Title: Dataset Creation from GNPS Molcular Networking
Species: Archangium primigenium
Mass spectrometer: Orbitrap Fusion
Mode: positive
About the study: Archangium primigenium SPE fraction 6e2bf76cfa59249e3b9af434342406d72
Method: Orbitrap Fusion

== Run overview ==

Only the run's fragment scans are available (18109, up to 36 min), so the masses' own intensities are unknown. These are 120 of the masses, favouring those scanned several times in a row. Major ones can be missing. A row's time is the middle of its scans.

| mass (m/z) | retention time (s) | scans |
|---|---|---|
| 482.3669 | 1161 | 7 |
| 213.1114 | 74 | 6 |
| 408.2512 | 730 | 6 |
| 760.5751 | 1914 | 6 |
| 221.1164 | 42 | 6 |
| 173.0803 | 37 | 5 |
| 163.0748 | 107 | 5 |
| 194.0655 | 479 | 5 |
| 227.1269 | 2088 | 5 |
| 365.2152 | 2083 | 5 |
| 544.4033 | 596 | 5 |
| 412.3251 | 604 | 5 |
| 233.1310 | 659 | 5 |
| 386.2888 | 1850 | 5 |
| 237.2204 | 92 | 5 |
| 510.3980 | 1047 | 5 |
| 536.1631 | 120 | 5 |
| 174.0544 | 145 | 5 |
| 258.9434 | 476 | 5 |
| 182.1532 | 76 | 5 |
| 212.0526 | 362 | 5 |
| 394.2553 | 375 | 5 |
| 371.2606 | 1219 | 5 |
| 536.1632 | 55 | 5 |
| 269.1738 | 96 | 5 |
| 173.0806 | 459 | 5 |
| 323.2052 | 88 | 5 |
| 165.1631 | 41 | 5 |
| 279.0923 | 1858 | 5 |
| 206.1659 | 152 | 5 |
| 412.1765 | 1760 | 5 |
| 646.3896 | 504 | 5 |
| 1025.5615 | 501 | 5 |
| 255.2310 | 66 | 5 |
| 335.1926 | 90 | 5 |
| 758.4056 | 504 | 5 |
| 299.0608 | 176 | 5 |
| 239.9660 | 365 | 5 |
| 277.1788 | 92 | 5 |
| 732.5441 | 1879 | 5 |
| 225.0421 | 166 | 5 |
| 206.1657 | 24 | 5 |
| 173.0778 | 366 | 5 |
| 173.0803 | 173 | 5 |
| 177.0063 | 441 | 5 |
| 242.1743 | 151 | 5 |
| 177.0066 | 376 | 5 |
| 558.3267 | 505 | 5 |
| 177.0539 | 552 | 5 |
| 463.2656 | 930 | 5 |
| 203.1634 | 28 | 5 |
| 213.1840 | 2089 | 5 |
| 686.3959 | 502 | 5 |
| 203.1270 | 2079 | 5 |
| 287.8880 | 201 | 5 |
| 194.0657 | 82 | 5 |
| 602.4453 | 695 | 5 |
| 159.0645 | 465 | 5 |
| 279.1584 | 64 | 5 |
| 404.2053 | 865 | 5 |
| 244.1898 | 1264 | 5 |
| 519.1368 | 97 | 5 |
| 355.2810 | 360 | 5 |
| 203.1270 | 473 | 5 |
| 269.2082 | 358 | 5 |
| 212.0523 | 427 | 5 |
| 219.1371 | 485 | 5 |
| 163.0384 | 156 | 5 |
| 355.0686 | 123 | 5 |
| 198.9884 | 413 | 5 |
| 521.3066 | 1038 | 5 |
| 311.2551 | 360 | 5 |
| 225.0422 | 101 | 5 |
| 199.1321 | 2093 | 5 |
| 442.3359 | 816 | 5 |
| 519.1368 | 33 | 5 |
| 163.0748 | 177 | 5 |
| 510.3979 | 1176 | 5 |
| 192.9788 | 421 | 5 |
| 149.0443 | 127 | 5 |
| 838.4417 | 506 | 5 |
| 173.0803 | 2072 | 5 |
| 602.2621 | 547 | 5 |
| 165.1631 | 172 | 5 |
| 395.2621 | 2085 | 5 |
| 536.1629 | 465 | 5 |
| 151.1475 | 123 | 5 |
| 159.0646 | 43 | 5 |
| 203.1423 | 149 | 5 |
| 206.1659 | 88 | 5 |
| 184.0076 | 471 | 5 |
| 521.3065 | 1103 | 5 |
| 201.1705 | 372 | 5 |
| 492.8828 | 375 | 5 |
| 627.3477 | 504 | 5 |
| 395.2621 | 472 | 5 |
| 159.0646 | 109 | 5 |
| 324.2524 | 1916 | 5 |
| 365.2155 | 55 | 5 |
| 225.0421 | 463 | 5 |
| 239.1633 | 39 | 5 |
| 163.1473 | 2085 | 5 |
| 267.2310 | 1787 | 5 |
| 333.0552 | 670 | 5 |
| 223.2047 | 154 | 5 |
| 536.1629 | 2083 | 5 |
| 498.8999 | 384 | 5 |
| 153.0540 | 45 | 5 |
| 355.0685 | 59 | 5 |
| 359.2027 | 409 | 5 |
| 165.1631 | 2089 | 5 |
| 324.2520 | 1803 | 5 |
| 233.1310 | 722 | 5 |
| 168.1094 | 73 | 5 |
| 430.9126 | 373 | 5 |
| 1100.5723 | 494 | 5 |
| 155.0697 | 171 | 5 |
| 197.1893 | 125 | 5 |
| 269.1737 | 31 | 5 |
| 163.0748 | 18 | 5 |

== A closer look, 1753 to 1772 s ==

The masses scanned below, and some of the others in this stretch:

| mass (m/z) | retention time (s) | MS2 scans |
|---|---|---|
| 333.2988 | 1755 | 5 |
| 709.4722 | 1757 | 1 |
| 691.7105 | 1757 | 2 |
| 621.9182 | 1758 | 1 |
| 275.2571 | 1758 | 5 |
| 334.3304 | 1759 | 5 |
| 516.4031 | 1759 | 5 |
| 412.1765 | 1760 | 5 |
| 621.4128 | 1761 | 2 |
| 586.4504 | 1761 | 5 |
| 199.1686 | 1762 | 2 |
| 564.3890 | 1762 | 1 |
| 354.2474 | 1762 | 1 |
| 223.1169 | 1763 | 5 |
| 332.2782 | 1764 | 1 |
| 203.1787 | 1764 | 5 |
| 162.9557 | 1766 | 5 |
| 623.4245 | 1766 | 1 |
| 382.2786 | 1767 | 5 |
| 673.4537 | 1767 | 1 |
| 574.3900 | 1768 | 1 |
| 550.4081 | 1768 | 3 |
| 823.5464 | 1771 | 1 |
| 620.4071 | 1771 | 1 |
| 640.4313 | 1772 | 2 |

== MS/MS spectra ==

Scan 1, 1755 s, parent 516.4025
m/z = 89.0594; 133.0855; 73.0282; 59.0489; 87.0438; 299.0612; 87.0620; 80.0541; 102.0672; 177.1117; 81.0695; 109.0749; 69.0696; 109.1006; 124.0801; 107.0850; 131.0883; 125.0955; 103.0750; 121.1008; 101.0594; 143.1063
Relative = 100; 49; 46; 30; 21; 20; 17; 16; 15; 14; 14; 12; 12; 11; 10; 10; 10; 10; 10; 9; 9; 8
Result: Tentative composition C32H54NO4+.
Peak formulas, by exact mass:
  m/z 59.0489 C3H7O+
  m/z 69.0696 C5H9+
  m/z 73.0282 C3H5O2+
  m/z 81.0695 C6H9+
  m/z 87.0438 C4H7O2+
  m/z 101.0594 C5H9O2+
  m/z 103.0750 C5H11O2+
  m/z 107.0850 C8H11+
  m/z 109.1006 C8H13+
  m/z 121.1008 C9H13+
  m/z 125.0955 C8H13O+
  m/z 143.1063 C8H15O2+

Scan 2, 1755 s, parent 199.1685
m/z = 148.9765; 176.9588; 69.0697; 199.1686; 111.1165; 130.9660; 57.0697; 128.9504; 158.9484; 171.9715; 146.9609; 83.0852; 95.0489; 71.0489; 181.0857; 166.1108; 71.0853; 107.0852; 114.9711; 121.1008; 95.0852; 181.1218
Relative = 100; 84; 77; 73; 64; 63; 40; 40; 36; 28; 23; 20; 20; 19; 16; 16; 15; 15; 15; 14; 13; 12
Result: Likely formula C12H22O2 ([M+H]+, ion C12H23O2+). Much of the strong signal is not assigned to this ion.

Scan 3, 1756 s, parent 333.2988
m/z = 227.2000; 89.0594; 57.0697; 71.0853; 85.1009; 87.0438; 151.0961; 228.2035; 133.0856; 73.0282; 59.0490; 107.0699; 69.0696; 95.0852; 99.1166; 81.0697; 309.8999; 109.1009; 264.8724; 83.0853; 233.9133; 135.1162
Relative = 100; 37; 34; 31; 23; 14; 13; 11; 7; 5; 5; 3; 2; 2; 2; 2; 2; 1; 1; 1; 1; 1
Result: Composition C19H41O4+; not identified further. Class: Organooxygen compounds.
Peak formulas, by exact mass:
  m/z 57.0697 C4H9+
  m/z 59.0490 C3H7O+
  m/z 71.0853 C5H11+
  m/z 73.0282 C3H5O2+
  m/z 85.1009 C6H13+
  m/z 87.0438 C4H7O2+
  m/z 151.0961 C6H15O4+

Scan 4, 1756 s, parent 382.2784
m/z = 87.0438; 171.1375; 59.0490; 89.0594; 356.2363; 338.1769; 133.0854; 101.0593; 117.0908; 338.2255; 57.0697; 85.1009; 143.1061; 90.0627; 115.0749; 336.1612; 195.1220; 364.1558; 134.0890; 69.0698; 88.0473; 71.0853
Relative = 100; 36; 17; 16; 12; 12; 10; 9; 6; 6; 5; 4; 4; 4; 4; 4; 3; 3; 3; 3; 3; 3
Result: Likely formula C18H36O7 ([M+NH4]+, ion C18H40NO7+).
Peak formulas, by exact mass:
  m/z 57.0697 C4H9+
  m/z 59.0490 C3H7O+
  m/z 85.1009 C6H13+
  m/z 87.0438 C4H7O2+
  m/z 89.0594 C4H9O2+
  m/z 101.0593 C5H9O2+
  m/z 115.0749 C6H11O2+
  m/z 117.0908 C6H13O2+
  m/z 143.1061 C8H15O2+
  m/z 171.1375 C10H19O2+

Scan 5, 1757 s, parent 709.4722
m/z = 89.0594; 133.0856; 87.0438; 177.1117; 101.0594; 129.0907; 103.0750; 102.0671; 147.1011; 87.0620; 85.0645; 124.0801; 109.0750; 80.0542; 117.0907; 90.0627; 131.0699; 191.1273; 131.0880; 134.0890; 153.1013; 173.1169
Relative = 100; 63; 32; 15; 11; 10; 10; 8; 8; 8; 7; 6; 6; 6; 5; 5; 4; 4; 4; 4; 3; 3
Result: Low-mass fragments fit 147.1011 C7H15O3+, 129.0907 C7H13O2+, 103.0750 C5H11O2+, 101.0594 C5H9O2+, 89.0594 C4H9O2+, 87.0438 C4H7O2+, 85.0645 C5H9O+. Commonly read as 89.0594 (polyethylene glycol unit), though other structures fit. Ranked ion formulas (unconfirmed): C37H65N4O9+ 0.12; C36H69O13+ 0.08. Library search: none.

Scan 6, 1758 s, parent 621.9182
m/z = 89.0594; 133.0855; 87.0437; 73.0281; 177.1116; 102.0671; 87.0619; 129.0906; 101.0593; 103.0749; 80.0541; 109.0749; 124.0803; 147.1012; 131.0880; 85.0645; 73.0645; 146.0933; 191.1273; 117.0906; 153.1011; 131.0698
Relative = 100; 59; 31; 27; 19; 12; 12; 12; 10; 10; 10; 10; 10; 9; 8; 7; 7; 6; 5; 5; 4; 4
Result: Low-mass fragments fit 147.1012 C7H15O3+, 129.0906 C7H13O2+, 103.0749 C5H11O2+, 101.0593 C5H9O2+, 89.0594 C4H9O2+, 87.0437 C4H7O2+, 85.0645 C5H9O+, 73.0645 C4H9O+, 73.0281 C3H5O2+. Commonly read as 89.0594 (polyethylene glycol unit), though other structures fit. No formula scored well. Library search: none.

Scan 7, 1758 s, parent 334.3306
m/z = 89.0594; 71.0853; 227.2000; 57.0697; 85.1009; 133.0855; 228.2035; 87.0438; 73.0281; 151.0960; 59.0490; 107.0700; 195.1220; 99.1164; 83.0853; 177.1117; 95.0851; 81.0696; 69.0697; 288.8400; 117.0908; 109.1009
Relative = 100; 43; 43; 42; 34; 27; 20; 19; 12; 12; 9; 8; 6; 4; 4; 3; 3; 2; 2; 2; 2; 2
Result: Likely formula C19H40O3 ([M+NH4]+, ion C19H44NO3+).
Peak formulas, by exact mass:
  m/z 57.0697 C4H9+
  m/z 59.0490 C3H7O+
  m/z 71.0853 C5H11+
  m/z 73.0281 C3H5O2+
  m/z 85.1009 C6H13+
  m/z 87.0438 C4H7O2+
  m/z 107.0700 C4H11O3+
Ranked candidates for C19H40O3 [M+NH4]+:
  2-(2-pentadecoxyethoxy)ethanol, CCCCCCCCCCCCCCCOCCOCCO: 46%
  other: 54%

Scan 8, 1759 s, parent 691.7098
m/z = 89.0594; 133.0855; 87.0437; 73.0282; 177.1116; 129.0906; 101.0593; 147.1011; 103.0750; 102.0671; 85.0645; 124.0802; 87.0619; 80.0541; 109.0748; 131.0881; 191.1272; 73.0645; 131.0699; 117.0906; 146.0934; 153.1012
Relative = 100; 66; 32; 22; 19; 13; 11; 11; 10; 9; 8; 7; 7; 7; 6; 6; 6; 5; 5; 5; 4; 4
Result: Low-mass fragments fit 147.1011 C7H15O3+, 129.0906 C7H13O2+, 103.0750 C5H11O2+, 101.0593 C5H9O2+, 89.0594 C4H9O2+, 87.0437 C4H7O2+, 85.0645 C5H9O+, 73.0282 C3H5O2+. Commonly read as 89.0594 (polyethylene glycol unit), though other structures fit. No formula scored well. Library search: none.

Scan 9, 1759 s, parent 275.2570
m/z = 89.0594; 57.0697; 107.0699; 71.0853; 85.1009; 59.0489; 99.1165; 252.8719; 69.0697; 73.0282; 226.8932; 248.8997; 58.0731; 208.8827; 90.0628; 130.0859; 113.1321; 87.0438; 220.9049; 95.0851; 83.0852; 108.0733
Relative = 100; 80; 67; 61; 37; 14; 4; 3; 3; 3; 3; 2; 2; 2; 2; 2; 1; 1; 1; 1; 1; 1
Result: [M+H]+ of C16H34O3; probably 2-(2-dodecoxyethoxy)ethanol, CCCCCCCCCCCCOCCOCCO or a near isomer. Class: Organooxygen compounds.
Peak formulas, by exact mass:
  m/z 57.0697 C4H9+
  m/z 59.0489 C3H7O+
  m/z 71.0853 C5H11+
  m/z 85.1009 C6H13+
  m/z 107.0699 C4H11O3+

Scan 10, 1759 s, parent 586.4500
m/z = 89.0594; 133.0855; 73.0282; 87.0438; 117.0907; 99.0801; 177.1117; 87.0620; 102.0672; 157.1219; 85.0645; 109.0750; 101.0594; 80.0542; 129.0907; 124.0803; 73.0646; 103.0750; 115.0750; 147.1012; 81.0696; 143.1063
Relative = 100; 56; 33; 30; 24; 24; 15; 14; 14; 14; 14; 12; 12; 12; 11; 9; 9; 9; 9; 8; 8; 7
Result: Tentative composition C29H64NO10+.
Peak formulas, by exact mass:
  m/z 73.0282 C3H5O2+
  m/z 73.0646 C4H9O+
  m/z 81.0696 C6H9+
  m/z 85.0645 C5H9O+
  m/z 87.0438 C4H7O2+
  m/z 89.0594 C4H9O2+
  m/z 99.0801 C6H11O+
  m/z 101.0594 C5H9O2+
  m/z 103.0750 C5H11O2+
  m/z 115.0750 C6H11O2+
  m/z 117.0907 C6H13O2+
  m/z 129.0907 C7H13O2+
  m/z 143.1063 C8H15O2+
  m/z 147.1012 C7H15O3+
  m/z 157.1219 C9H17O2+
  m/z 177.1117 C8H17O4+

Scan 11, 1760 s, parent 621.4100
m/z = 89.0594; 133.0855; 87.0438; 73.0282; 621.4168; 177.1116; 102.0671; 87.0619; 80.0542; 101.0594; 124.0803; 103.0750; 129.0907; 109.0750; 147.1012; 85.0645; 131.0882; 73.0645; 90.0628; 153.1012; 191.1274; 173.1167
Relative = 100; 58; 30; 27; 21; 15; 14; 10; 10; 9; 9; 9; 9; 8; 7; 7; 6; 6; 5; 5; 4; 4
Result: Low-mass fragments fit 147.1012 C7H15O3+, 129.0907 C7H13O2+, 103.0750 C5H11O2+, 101.0594 C5H9O2+, 89.0594 C4H9O2+, 87.0438 C4H7O2+, 85.0645 C5H9O+, 73.0645 C4H9O+, 73.0282 C3H5O2+. Commonly read as 89.0594 (polyethylene glycol unit), though other structures fit. Ranked ion formulas (unconfirmed): C34H57N2O8+ 0.09. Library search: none.

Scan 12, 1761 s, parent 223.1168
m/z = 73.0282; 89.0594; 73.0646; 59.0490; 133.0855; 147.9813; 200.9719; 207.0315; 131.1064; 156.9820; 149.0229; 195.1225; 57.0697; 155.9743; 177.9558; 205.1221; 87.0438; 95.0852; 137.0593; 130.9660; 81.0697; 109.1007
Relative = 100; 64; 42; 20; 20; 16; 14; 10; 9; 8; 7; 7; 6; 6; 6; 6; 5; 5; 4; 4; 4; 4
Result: Tentatively 2-[2-[2-(2-hydroxyethoxy)ethoxy]ethoxy]ethyl formate, O=COCCOCCOCCOCCO (C9H18O6, [M+H]+).
Peak formulas, by exact mass:
  m/z 57.0697 C4H9+
  m/z 59.0490 C3H7O+
  m/z 73.0282 C3H5O2+
  m/z 73.0646 C4H9O+
  m/z 87.0438 C4H7O2+
  m/z 89.0594 C4H9O2+
  m/z 95.0852 C7H11+
  m/z 131.1064 C7H15O2+ (loss of C2H4O4)
  m/z 137.0593 C8H9O2+
  m/z 195.1225 C8H19O5+ (loss of CO)
Ranked candidates for C9H18O6 [M+H]+:
  2-[2-[2-(2-hydroxyethoxy)ethoxy]ethoxy]ethyl formate, O=COCCOCCOCCOCCO: 50%
  other: 50%

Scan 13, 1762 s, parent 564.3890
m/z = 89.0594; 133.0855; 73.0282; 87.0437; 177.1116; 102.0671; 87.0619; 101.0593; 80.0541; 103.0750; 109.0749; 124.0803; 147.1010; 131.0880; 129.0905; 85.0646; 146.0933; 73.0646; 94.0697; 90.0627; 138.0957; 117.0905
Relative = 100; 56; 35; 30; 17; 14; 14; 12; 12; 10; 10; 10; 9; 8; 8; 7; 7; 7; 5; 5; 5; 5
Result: Low-mass fragments fit 147.1010 C7H15O3+, 129.0905 C7H13O2+, 103.0750 C5H11O2+, 101.0593 C5H9O2+, 89.0594 C4H9O2+, 87.0437 C4H7O2+, 85.0646 C5H9O+, 73.0646 C4H9O+, 73.0282 C3H5O2+. Commonly read as 89.0594 (polyethylene glycol unit), though other structures fit. Ranked ion formulas (unconfirmed): C32H54NO7+ 0.11. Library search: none.

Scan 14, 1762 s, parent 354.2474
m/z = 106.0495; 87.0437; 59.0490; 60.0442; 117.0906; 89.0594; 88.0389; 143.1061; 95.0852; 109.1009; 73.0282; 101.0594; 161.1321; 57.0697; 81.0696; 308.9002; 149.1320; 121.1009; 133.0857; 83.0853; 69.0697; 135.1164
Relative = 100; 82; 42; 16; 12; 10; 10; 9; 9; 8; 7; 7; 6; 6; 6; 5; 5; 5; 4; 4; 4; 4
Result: Tentative composition C16H36NO7+.
Peak formulas, by exact mass:
  m/z 57.0697 C4H9+
  m/z 59.0490 C3H7O+
  m/z 69.0697 C5H9+
  m/z 73.0282 C3H5O2+
  m/z 81.0696 C6H9+
  m/z 83.0853 C6H11+
  m/z 87.0437 C4H7O2+
  m/z 89.0594 C4H9O2+
  m/z 95.0852 C7H11+
  m/z 101.0594 C5H9O2+
  m/z 109.1009 C8H13+
  m/z 117.0906 C6H13O2+
  m/z 121.1009 C9H13+
  m/z 143.1061 C8H15O2+
  m/z 149.1320 C11H17+
  m/z 161.1321 C12H17+

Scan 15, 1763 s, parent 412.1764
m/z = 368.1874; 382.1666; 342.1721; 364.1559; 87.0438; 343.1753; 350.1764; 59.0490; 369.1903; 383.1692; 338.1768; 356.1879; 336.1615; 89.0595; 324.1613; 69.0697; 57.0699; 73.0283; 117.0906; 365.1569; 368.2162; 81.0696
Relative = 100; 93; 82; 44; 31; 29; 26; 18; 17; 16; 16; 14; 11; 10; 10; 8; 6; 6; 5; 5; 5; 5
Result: Mass differences fit CH2O to 382.1666, CO2 to 368.1874, C2H2O3 to 338.1768. Low-mass fragments fit 117.0906 C6H13O2+, 89.0595 C4H9O2+, 87.0438 C4H7O2+, 81.0696 C6H9+, 73.0283 C3H5O2+, 69.0697 C5H9+, 59.0490 C3H7O+, 57.0699 C4H9+. Ranked ion formulas (unconfirmed): C22H27N3O3P+ 0.11. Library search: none.

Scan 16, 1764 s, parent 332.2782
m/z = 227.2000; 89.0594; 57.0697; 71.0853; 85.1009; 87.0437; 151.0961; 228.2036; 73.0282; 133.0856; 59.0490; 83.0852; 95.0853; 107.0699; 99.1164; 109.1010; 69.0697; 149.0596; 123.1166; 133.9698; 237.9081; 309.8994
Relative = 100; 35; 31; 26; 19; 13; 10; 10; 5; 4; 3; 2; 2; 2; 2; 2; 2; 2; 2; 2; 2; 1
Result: Tentative composition C18H38NO4+.
Peak formulas, by exact mass:
  m/z 57.0697 C4H9+
  m/z 71.0853 C5H11+
  m/z 73.0282 C3H5O2+
  m/z 85.1009 C6H13+
  m/z 87.0437 C4H7O2+
  m/z 151.0961 C6H15O4+
  m/z 227.2000 C14H27O2+

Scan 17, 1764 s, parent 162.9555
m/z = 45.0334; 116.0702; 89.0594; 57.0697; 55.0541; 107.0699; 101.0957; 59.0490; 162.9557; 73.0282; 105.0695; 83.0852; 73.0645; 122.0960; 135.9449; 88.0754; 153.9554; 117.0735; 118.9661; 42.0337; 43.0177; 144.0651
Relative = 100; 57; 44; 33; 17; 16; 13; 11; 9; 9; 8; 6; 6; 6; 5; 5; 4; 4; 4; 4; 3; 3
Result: No formula scored well. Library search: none.

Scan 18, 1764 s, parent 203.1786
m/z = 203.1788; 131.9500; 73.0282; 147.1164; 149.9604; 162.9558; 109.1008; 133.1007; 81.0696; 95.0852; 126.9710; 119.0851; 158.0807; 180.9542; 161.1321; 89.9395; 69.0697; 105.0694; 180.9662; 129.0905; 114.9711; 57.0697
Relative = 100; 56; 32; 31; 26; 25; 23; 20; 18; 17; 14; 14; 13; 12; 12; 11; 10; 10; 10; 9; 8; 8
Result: Composition C15H23+; not identified further.

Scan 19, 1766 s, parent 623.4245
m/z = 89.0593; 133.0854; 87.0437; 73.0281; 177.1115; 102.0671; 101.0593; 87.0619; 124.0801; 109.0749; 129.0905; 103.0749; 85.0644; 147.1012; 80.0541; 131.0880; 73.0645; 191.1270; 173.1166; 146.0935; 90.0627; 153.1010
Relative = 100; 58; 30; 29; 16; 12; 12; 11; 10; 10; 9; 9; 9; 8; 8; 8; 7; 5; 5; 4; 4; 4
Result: Low-mass fragments fit 147.1012 C7H15O3+, 129.0905 C7H13O2+, 103.0749 C5H11O2+, 101.0593 C5H9O2+, 89.0593 C4H9O2+, 87.0437 C4H7O2+, 85.0644 C5H9O+, 73.0645 C4H9O+, 73.0281 C3H5O2+. Commonly read as 89.0593 (polyethylene glycol unit), though other structures fit. No formula scored well. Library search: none.

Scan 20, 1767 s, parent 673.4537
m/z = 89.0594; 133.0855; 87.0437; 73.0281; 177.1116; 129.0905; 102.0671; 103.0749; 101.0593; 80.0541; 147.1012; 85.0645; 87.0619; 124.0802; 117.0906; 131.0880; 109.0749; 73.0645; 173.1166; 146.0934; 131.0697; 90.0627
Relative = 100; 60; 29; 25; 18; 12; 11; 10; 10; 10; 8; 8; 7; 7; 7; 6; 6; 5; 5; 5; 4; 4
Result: Low-mass fragments fit 147.1012 C7H15O3+, 129.0905 C7H13O2+, 117.0906 C6H13O2+, 103.0749 C5H11O2+, 101.0593 C5H9O2+, 89.0594 C4H9O2+, 87.0437 C4H7O2+, 85.0645 C5H9O+, 73.0281 C3H5O2+. Commonly read as 89.0594 (polyethylene glycol unit), though other structures fit. No formula scored well. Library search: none.

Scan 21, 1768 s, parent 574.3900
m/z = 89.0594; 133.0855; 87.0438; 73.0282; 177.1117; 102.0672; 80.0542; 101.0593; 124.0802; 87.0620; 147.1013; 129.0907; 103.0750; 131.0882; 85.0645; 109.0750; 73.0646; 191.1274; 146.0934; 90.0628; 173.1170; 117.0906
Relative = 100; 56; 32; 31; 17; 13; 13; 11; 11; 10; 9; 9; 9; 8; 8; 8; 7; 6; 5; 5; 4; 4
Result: Low-mass fragments fit 147.1013 C7H15O3+, 129.0907 C7H13O2+, 103.0750 C5H11O2+, 101.0593 C5H9O2+, 89.0594 C4H9O2+, 87.0438 C4H7O2+, 85.0645 C5H9O+, 73.0646 C4H9O+, 73.0282 C3H5O2+. Commonly read as 89.0594 (polyethylene glycol unit), though other structures fit. Ranked ion formulas (unconfirmed): C28H57NNaO9+ 0.08. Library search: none.

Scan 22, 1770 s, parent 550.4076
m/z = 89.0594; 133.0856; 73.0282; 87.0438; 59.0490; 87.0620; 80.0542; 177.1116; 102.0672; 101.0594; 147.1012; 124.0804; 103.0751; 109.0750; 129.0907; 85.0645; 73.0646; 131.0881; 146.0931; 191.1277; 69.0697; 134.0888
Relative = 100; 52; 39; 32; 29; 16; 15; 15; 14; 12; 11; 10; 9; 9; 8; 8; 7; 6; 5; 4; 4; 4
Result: Low-mass fragments fit 147.1012 C7H15O3+, 129.0907 C7H13O2+, 103.0751 C5H11O2+, 101.0594 C5H9O2+, 89.0594 C4H9O2+, 87.0438 C4H7O2+, 85.0645 C5H9O+, 73.0646 C4H9O+, 73.0282 C3H5O2+, 59.0490 C3H7O+. Commonly read as 89.0594 (polyethylene glycol unit), though other structures fit. No formula scored well. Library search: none.

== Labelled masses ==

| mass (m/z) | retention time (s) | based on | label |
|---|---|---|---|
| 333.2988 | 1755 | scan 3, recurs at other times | C19H41O4+ (perhaps background, or a peak's tail) |
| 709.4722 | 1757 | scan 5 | not assigned |
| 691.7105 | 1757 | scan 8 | not assigned |
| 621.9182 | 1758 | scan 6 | not assigned |
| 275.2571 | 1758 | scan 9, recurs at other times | likely 2-(2-dodecoxyethoxy)ethanol or an isomer, C16H34O3 [M+H]+, usually a lab contaminant (perhaps background, or a peak's tail) |
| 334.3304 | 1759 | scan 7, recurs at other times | probably C19H40O3 [M+NH4]+ (perhaps background, or a peak's tail) |
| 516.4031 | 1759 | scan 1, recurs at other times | tentatively C32H54NO4+ (perhaps background, or a peak's tail) |
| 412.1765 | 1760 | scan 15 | not assigned |
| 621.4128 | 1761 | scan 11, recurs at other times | not assigned (perhaps background, or a peak's tail) |
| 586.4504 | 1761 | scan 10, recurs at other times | tentatively C29H64NO10+ (perhaps background, or a peak's tail) |
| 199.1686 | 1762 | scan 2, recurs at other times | probably C12H22O2 [M+H]+ (the spectrum may be mixed) (perhaps background, or a peak's tail) |
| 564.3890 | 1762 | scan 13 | not assigned |
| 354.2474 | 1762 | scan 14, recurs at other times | tentatively C16H36NO7+ (perhaps background, or a peak's tail) |
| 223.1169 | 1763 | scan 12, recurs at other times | tentatively 2-[2-[2-(2-hydroxyethoxy)ethoxy]ethoxy]ethyl formate, C9H18O6 [M+H]+, usually a lab contaminant (perhaps background, or a peak's tail) |
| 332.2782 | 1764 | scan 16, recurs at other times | tentatively C18H38NO4+ (perhaps background, or a peak's tail) |
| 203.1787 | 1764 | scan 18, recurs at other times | probably C15H23+ (perhaps background, or a peak's tail) |
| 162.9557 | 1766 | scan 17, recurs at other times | not assigned (perhaps background, or a peak's tail) |
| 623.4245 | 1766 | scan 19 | not assigned |
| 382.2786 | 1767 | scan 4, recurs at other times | probably C18H36O7 [M+NH4]+ (perhaps background, or a peak's tail) |
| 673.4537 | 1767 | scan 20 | not assigned |
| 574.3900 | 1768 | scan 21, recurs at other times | not assigned (perhaps background, or a peak's tail) |
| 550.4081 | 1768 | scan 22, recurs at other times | not assigned (perhaps background, or a peak's tail) |
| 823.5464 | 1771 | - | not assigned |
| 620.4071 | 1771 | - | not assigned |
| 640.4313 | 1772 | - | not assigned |